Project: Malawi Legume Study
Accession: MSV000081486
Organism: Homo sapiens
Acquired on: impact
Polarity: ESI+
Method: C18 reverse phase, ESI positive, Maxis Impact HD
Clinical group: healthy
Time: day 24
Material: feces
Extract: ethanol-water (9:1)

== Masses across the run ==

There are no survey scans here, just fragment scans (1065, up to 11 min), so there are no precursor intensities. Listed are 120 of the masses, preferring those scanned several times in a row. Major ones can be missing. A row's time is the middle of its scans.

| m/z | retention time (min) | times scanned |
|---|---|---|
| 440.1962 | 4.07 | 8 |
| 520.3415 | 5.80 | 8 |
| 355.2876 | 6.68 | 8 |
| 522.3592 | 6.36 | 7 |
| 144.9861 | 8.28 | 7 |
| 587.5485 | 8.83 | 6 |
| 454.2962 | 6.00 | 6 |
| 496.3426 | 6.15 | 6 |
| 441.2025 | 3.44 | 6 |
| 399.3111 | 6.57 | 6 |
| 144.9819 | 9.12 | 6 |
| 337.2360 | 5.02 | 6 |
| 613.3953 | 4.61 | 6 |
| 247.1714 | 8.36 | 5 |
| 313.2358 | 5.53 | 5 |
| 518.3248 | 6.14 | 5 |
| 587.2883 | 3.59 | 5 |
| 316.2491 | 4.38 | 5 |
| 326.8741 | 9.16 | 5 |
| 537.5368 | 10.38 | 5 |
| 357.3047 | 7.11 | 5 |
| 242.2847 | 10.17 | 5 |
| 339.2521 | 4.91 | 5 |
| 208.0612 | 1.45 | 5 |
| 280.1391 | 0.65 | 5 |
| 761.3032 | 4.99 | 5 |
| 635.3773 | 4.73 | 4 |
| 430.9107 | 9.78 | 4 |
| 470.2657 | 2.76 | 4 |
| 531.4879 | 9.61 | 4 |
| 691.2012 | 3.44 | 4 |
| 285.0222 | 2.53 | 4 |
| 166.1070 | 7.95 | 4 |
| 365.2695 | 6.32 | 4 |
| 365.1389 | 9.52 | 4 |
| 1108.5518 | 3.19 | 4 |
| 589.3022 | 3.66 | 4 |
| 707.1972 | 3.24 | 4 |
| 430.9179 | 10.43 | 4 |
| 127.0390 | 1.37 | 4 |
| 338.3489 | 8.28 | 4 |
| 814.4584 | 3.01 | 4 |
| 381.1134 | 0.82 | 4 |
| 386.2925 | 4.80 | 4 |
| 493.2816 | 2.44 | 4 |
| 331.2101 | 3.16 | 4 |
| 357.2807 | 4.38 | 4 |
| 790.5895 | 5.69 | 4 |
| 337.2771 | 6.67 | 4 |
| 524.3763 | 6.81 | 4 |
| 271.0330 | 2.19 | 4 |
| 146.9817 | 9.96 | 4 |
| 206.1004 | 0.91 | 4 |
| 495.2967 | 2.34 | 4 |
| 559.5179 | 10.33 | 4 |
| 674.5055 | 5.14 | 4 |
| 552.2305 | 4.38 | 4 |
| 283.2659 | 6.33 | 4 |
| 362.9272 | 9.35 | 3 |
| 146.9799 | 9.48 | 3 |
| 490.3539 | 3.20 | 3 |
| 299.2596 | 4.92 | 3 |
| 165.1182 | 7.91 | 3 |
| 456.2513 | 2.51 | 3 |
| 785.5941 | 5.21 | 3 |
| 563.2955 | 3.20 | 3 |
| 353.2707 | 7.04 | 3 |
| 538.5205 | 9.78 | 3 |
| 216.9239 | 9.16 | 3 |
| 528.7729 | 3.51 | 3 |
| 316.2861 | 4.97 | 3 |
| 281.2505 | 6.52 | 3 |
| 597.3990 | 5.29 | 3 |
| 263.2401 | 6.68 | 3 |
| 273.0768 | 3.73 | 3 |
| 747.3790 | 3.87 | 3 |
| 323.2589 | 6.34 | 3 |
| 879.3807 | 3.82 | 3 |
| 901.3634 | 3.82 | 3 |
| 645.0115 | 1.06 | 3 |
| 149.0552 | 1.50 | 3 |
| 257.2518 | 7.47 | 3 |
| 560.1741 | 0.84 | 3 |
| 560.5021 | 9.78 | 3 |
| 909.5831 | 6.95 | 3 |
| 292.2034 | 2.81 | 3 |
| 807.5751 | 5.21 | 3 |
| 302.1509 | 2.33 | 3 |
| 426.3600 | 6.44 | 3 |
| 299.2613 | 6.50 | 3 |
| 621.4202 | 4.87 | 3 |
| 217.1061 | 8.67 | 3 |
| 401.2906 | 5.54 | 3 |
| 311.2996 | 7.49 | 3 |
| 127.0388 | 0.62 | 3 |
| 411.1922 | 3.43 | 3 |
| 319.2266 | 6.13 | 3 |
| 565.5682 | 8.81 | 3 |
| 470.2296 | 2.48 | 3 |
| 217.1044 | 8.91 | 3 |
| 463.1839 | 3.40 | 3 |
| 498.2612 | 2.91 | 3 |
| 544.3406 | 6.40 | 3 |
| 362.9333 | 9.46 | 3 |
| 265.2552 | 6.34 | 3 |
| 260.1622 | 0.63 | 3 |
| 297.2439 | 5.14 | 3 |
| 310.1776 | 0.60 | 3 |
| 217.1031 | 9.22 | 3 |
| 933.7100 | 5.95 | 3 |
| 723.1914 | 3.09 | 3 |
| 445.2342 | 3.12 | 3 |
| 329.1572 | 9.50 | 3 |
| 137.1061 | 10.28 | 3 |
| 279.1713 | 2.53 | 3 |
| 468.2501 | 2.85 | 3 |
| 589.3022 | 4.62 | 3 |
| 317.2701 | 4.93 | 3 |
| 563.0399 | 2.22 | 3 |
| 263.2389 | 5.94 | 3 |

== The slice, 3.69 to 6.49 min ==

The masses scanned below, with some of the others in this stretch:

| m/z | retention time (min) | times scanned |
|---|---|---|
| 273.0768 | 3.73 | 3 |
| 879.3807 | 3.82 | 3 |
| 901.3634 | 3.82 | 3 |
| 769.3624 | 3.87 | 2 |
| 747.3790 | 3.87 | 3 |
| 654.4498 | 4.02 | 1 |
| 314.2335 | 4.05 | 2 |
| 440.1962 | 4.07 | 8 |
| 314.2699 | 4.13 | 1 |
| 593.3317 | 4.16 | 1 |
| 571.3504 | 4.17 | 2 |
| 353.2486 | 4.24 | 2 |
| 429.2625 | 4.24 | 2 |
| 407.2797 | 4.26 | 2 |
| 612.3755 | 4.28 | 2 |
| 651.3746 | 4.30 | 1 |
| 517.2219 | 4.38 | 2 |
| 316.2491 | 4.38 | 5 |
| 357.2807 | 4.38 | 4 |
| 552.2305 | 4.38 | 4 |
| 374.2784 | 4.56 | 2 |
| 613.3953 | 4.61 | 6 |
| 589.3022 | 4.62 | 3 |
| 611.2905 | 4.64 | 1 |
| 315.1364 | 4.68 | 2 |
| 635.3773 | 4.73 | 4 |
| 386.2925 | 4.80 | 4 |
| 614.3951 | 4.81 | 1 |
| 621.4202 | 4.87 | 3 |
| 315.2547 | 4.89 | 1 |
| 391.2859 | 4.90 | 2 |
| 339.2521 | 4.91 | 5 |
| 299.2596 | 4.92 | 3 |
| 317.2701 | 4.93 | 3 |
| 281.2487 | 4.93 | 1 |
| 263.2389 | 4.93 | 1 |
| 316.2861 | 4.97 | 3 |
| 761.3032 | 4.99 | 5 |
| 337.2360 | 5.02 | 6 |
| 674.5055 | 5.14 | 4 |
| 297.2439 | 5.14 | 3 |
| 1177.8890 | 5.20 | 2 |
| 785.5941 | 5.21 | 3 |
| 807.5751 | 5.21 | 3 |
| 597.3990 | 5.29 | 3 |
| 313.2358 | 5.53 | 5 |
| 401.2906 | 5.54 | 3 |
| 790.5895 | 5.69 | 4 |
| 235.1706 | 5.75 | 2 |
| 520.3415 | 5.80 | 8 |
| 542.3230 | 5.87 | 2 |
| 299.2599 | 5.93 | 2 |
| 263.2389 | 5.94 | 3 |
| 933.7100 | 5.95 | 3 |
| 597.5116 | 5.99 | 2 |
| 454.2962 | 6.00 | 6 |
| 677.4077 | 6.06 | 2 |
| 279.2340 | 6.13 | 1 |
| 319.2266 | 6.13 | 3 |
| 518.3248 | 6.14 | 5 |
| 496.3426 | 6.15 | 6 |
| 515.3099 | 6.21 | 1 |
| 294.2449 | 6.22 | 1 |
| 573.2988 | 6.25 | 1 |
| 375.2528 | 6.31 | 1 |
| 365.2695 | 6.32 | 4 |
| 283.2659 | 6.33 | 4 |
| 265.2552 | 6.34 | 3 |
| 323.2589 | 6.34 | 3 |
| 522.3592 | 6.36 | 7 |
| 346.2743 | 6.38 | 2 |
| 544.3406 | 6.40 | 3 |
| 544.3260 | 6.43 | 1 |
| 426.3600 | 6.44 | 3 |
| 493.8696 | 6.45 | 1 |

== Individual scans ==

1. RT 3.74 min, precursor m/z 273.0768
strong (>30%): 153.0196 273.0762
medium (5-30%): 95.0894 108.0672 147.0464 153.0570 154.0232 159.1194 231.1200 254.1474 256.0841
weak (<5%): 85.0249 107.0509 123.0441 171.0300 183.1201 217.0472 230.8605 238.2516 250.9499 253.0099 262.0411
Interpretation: Ion formula C15H13O5+; adduct and structure open.

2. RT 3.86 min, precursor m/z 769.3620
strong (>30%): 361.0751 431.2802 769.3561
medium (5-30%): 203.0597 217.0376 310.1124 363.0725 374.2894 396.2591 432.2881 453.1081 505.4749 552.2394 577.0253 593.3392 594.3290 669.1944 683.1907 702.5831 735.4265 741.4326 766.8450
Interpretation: Tentative composition C36H58NaO16+.

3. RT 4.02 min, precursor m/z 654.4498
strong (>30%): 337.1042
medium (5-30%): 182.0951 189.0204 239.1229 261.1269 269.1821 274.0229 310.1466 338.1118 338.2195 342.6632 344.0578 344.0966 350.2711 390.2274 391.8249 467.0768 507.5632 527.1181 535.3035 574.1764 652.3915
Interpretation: No confident formula. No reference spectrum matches.

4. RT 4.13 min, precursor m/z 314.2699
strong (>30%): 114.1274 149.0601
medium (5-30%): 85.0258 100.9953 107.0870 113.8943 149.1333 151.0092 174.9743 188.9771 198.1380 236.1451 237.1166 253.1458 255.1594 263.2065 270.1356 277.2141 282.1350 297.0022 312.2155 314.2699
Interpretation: Tentative composition C18H36NO3+.

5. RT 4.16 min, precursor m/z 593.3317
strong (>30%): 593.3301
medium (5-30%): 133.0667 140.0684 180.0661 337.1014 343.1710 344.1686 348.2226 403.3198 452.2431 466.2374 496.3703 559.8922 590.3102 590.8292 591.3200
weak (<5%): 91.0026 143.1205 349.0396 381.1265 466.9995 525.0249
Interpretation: Tentative composition C33H45N4O6+. This scan alone may not settle the call.

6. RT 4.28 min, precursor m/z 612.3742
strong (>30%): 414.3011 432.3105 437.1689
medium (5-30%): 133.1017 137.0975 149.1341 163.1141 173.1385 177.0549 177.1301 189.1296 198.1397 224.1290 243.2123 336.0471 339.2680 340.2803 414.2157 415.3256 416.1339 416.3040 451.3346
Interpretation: Tentative composition C32H54NO10+. Confidence 0.89.
Peaks:
  133.1017: C10H13+
  177.0549: C10H9O3+
  224.1290: C12H18NO3+
  243.2123: C18H27+
  339.2680: C24H35O+
  414.2157: C20H32NO8+
  414.3011: C26H40NO3+
  432.3105: C26H42NO4+

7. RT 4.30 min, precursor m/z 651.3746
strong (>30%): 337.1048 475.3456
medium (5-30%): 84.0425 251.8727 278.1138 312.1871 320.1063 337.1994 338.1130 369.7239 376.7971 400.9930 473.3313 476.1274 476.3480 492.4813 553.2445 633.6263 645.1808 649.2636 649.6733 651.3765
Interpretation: Tentative composition C33H56NaO11+. This scan alone may not settle the call. Confidence 0.72.
Peaks:
  475.3456: C29H47O5+
  651.3765: C33H56NaO11+ precursor

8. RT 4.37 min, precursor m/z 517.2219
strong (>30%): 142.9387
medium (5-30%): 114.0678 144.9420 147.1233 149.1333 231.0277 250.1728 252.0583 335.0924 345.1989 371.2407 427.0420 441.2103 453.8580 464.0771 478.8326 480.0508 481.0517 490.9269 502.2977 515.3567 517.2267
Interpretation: Small ions: 149.1333 C11H17+, 147.1233 C5H15N4O+. No confident formula. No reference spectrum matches.

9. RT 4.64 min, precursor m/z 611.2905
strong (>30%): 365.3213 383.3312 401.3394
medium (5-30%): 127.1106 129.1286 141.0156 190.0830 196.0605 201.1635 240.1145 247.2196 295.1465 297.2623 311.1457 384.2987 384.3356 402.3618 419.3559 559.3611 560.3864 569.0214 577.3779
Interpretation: Small ions: 129.1286 C8H17O+. No confident formula. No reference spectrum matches.

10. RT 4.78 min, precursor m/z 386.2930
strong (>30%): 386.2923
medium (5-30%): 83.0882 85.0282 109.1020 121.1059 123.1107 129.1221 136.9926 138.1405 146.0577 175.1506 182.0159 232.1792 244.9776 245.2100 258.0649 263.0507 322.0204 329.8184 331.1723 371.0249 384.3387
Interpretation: Tentative composition C21H40NO5+. This scan alone may not settle the call.

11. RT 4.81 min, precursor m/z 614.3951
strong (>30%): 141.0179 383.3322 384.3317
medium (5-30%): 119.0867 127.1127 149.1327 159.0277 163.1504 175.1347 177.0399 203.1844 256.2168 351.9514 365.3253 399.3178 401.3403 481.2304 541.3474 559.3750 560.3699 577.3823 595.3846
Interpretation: Tentative composition C33H57O10+. What was isolated is the M+1 isotope of that ion. Confidence 0.71.

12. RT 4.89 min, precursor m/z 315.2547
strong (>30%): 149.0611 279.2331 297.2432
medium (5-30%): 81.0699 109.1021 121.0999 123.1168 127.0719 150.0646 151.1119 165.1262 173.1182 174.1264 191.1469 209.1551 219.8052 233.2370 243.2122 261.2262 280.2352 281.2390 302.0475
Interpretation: Tentative composition C18H35O4+.

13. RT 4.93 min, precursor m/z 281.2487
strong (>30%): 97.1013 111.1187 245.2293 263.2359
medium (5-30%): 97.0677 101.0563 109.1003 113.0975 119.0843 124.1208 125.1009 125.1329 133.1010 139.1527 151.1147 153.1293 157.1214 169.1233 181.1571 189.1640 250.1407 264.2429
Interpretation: A weak lead: FA 18:2, C18H32O2, [M+H]+.

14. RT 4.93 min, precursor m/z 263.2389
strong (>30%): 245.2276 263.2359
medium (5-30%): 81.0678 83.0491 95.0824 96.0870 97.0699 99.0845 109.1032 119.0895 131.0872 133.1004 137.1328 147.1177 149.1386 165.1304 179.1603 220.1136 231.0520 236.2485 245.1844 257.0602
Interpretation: Tentative composition C18H31O+.

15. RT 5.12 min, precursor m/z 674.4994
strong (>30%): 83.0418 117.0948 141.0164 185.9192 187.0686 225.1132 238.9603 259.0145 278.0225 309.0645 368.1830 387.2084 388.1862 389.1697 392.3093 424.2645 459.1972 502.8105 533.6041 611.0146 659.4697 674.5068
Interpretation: Tentative composition C33H72NO12+. This scan alone may not settle the call. Much of the strong signal is not assigned to this ion.

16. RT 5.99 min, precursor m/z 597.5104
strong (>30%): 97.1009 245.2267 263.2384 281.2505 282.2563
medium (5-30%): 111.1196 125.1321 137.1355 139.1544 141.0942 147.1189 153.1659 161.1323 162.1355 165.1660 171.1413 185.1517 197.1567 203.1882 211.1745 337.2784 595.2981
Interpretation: Ion formula C36H69O6+; adduct and structure open. This scan alone may not settle the call. Confidence 0.92.
Peaks:
  97.1009: C7H13+
  125.1321: C9H17+
  161.1323: C12H17+
  245.2267: C18H29+
  263.2384: C18H31O+

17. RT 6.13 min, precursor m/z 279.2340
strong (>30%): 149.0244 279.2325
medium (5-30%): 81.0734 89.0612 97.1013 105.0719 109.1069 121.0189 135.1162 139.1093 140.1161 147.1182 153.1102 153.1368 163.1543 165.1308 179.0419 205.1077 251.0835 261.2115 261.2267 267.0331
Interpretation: Ion formula C18H31O2+; adduct and structure open. This scan alone may not settle the call. Much of the strong signal is not assigned to this ion.

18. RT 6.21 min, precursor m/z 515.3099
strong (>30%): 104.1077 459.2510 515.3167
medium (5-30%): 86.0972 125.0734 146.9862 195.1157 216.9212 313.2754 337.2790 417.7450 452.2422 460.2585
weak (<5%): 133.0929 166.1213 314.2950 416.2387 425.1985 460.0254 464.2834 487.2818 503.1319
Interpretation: Small ions: 104.1077 C5H14NO+, 86.0972 C5H12N+. Possible markers: 104.1077 (choline). No confident formula. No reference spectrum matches.

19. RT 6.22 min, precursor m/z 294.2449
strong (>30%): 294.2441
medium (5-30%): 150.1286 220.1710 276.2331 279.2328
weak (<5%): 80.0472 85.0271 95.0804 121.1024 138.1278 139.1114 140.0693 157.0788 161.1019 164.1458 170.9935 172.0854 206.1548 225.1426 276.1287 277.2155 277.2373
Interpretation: Tentative composition C18H32NO2+.

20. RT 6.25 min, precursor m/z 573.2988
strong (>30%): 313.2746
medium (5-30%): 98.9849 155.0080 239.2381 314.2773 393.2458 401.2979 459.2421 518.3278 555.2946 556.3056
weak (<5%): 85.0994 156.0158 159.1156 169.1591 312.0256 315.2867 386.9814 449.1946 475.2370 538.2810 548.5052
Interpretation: A weak lead: LPI 16:0, C25H49O12P, [M+H]+. This scan alone may not settle the call. Confidence 0.57.
Peaks:
  98.9849: H4O4P+
  239.2381: C16H31O+
  313.2746: C19H37O3+
  393.2458: C19H37O8+
  555.2946: C25H48O11P+ (loss of H2O)

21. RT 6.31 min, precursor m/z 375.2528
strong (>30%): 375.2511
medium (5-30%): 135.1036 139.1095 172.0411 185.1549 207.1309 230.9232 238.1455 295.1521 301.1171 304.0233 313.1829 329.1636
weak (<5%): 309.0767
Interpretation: Ion formula C21H36NaO4+; adduct and structure open. This ion alone may not settle the call.

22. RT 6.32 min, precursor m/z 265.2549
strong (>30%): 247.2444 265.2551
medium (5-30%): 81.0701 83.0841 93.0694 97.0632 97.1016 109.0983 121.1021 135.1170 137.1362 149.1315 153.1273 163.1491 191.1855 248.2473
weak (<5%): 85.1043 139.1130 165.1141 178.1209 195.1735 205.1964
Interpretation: Tentative composition C18H33O+. Confidence 0.89.
Peaks:
  81.0701: C6H9+
  93.0694: C7H9+
  97.1016: C7H13+
  121.1021: C9H13+
  135.1170: C10H15+
  139.1130: C9H15O+
  149.1315: C11H17+
  153.1273: C10H17O+
  163.1491: C12H19+
  195.1735: C13H23O+ (loss of C5H10)
  205.1964: C15H25+ (loss of C3H8O)
  265.2551: C18H33O+ precursor

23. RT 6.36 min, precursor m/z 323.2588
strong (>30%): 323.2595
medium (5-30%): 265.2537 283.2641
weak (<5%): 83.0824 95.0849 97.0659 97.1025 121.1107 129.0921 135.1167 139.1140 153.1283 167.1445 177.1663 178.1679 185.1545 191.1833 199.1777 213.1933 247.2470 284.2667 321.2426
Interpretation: Ion formula C20H35O3+; adduct and structure open. This scan alone may not settle the call. Confidence 0.92.
Peaks:
  95.0849: C7H11+
  97.0659: C6H9O+
  97.1025: C7H13+
  129.0921: C7H13O2+
  135.1167: C10H15+
  153.1283: C10H17O+
  185.1545: C11H21O2+
  265.2537: C18H33O+ (loss of C2H2O2)
  323.2595: C20H35O3+ precursor
Structure candidates for C20H34O3 [M+H]+, most likely first:
  19% oxiren-2-yl (Z)-octadec-9-enoate, CCCCCCCCC=CCCCCCCCC(=O)OC1=CO1
  9% 3-[(E)-hexadec-1-enyl]oxolane-2,5-dione, CCCCCCCCCCCCCCC=CC1CC(=O)OC1=O
  3% 3-hexadec-8-enyloxolane-2,5-dione, CCCCCCCC=CCCCCCCCC1CC(=O)OC1=O
  69% other

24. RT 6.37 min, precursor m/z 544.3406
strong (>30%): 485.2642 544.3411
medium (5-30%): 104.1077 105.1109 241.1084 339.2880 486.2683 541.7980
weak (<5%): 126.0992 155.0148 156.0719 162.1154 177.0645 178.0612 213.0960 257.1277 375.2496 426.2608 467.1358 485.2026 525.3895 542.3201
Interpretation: Likely the lipid LPC 18:1 (C26H52NO7P, [M+Na]+). Confidence 0.76.
Peaks:
  104.1077: C5H14NO+
  177.0645: C5H15NaO3P+
  178.0612: C4H14NNaO3P+
  257.1277: C11H23NaO3P+
  485.2642: C23H43NaO7P+ (loss of C3H9N)
  544.3411: C26H52NNaO7P+ precursor

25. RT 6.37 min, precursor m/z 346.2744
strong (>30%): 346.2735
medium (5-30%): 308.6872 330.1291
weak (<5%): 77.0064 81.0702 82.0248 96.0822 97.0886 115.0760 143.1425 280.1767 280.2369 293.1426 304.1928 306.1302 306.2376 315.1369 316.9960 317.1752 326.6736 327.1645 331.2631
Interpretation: Tentative composition C22H36NO2+. This scan alone may not settle the call.

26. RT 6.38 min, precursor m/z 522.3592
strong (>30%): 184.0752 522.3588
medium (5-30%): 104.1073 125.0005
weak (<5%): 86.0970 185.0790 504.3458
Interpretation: Elutes with scan 24, and the two masses fit one molecule, C26H52NO7P, as [M+Na]+ there and [M+H]+ here. Lipid LPC 18:1 (C26H52NO7P, [M+H]+), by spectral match. Class: lysophosphatidylcholine.
Peaks:
  86.0970: C5H12N+
  104.1073: C5H14NO+
  125.0005: C2H6O4P+
  184.0752: C12H10NO+
  504.3458: C26H51NO6P+ (loss of H2O)
  522.3588: C26H53NO7P+ precursor

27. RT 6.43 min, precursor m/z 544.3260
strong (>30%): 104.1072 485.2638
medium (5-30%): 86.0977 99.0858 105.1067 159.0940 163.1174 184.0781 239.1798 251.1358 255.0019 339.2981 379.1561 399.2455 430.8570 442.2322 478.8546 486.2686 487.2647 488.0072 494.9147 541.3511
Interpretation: Small ions: 104.1072 C5H14NO+, 86.0977 C5H12N+. Possible markers: 104.1072 (choline), 86.0977 (leucine or isoleucine immonium). No confident formula. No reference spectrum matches.

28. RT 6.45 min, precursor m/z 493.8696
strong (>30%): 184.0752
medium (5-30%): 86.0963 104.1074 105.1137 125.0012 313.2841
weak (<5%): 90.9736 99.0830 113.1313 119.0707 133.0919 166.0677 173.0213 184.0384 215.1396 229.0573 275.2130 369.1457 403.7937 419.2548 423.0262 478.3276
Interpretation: Small ions: 104.1074 C5H14NO+, 86.0963 C5H12N+. Possible markers: 104.1074 (choline). No confident formula. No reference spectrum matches.

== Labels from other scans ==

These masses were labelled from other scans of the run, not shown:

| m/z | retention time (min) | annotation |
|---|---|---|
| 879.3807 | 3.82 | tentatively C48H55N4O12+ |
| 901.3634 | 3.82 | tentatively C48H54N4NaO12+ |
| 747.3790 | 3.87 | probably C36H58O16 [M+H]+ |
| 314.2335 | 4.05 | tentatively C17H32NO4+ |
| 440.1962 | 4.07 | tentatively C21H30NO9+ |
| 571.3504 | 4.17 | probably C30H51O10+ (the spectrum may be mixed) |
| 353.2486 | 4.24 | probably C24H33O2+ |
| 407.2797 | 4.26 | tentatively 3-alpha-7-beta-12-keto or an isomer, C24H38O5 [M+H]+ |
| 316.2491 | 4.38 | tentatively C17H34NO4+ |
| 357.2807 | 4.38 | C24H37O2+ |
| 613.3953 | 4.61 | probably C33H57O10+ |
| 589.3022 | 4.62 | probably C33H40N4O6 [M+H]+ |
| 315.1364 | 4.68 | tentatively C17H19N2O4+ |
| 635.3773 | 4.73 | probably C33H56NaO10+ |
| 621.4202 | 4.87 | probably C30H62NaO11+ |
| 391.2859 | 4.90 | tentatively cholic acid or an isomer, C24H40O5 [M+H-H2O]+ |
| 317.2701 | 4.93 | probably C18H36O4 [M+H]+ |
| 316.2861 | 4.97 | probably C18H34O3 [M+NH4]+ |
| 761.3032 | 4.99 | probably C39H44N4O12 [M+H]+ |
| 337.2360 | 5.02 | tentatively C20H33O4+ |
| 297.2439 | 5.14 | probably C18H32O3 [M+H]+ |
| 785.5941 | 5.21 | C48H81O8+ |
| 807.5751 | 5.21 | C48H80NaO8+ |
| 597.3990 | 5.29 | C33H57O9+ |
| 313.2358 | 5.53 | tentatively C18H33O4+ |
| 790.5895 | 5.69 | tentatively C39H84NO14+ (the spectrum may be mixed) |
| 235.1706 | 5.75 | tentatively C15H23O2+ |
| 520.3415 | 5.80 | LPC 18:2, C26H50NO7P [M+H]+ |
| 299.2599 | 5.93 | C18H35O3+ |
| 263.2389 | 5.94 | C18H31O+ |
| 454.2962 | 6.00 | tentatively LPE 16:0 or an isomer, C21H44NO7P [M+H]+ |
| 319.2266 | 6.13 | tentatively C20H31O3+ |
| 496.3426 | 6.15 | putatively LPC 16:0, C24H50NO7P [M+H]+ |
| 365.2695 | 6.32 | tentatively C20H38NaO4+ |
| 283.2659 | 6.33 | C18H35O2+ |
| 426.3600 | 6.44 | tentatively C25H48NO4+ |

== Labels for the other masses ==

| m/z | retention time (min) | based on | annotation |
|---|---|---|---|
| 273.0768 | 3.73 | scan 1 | probably C15H13O5+ |
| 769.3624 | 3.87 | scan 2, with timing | probably [M+Na]+ of the molecule that gives 747.3790 (C36H58O16) |
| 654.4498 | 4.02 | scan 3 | unassigned |
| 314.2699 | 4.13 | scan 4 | tentatively C18H36NO3+ |
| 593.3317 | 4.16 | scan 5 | tentatively C33H45N4O6+ |
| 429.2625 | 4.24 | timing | probably [M+Na]+ of the molecule that gives 407.2797 (tentatively 3-alpha-7-beta-12-keto or an isomer) |
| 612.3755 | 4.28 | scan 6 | tentatively C32H54NO10+ |
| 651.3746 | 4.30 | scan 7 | tentatively C33H56NaO11+ |
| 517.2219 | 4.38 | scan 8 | unassigned |
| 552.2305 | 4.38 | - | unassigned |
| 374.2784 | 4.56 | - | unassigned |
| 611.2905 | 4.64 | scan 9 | unassigned |
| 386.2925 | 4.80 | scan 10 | tentatively C21H40NO5+ |
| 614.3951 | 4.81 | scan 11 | perhaps an isotope peak of C33H57O10+ |
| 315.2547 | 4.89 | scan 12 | tentatively C18H35O4+ |
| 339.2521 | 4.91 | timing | probably [M+Na]+ of the molecule that gives 317.2701 (C18H36O4) |
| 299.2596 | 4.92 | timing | probably [M+H]+ of the molecule that gives 316.2861 (C18H34O3) |
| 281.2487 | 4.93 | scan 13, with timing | tentatively FA 18:2, C18H32O2 [M+H]+, though it may just be [M+H-H2O]+ of the molecule that gives 316.2861 (C18H34O3) |
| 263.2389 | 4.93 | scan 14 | tentatively C18H31O+ |
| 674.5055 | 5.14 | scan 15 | tentatively C33H72NO12+ (the spectrum may be mixed) |
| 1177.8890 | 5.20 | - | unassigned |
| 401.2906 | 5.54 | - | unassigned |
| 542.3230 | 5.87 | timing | probably [M+Na]+ of the molecule that gives 520.3415 (LPC 18:2) |
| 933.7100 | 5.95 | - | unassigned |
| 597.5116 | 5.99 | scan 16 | probably C36H69O6+ |
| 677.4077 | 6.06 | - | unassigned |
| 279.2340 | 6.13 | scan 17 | probably C18H31O2+ (the spectrum may be mixed) |
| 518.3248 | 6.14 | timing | probably [M+Na]+ of the molecule that gives 496.3426 (putatively LPC 16:0) |
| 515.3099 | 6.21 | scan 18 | unassigned |
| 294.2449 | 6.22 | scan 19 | tentatively C18H32NO2+ |
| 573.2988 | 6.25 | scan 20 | tentatively LPI 16:0, C25H49O12P [M+H]+ |
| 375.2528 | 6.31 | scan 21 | probably C21H36NaO4+ |
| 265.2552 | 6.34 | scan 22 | tentatively C18H33O+ |
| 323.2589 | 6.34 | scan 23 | probably C20H35O3+ |
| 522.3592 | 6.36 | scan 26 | putatively LPC 18:1, C26H52NO7P [M+H]+ |
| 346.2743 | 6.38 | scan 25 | tentatively C22H36NO2+ |
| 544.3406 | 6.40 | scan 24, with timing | probably [M+Na]+ of the molecule that gives 522.3592 (putatively LPC 18:1) |
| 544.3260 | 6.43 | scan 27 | unassigned |
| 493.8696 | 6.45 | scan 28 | unassigned |

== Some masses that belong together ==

- At 3.87 min, 2 masses probably come from one molecule, C36H58O16: 747.3790 [M+H]+ and 769.3624 [M+Na]+.
- At 4.26 min, 2 masses probably come from one molecule, tentatively 3-alpha-7-beta-12-keto or an isomer (C24H38O5): 407.2797 [M+H]+ and 429.2625 [M+Na]+.
- At 4.93 min, 2 masses probably come from one molecule, C18H36O4: 317.2701 [M+H]+ and 339.2521 [M+Na]+.
- At 4.97 min, 2 masses probably come from one molecule, C18H34O3: 316.2861 [M+NH4]+ and 299.2596 [M+H]+.
- At 5.80 min, 2 masses probably come from one molecule, LPC 18:2 (C26H50NO7P): 520.3415 [M+H]+ and 542.3230 [M+Na]+.
- At 6.15 min, 2 masses probably come from one molecule, putatively LPC 16:0 (C24H50NO7P): 496.3426 [M+H]+ and 518.3248 [M+Na]+.
- At 6.36 min, 2 masses probably come from one molecule, putatively LPC 18:1 (C26H52NO7P): 522.3592 [M+H]+ and 544.3406 [M+Na]+.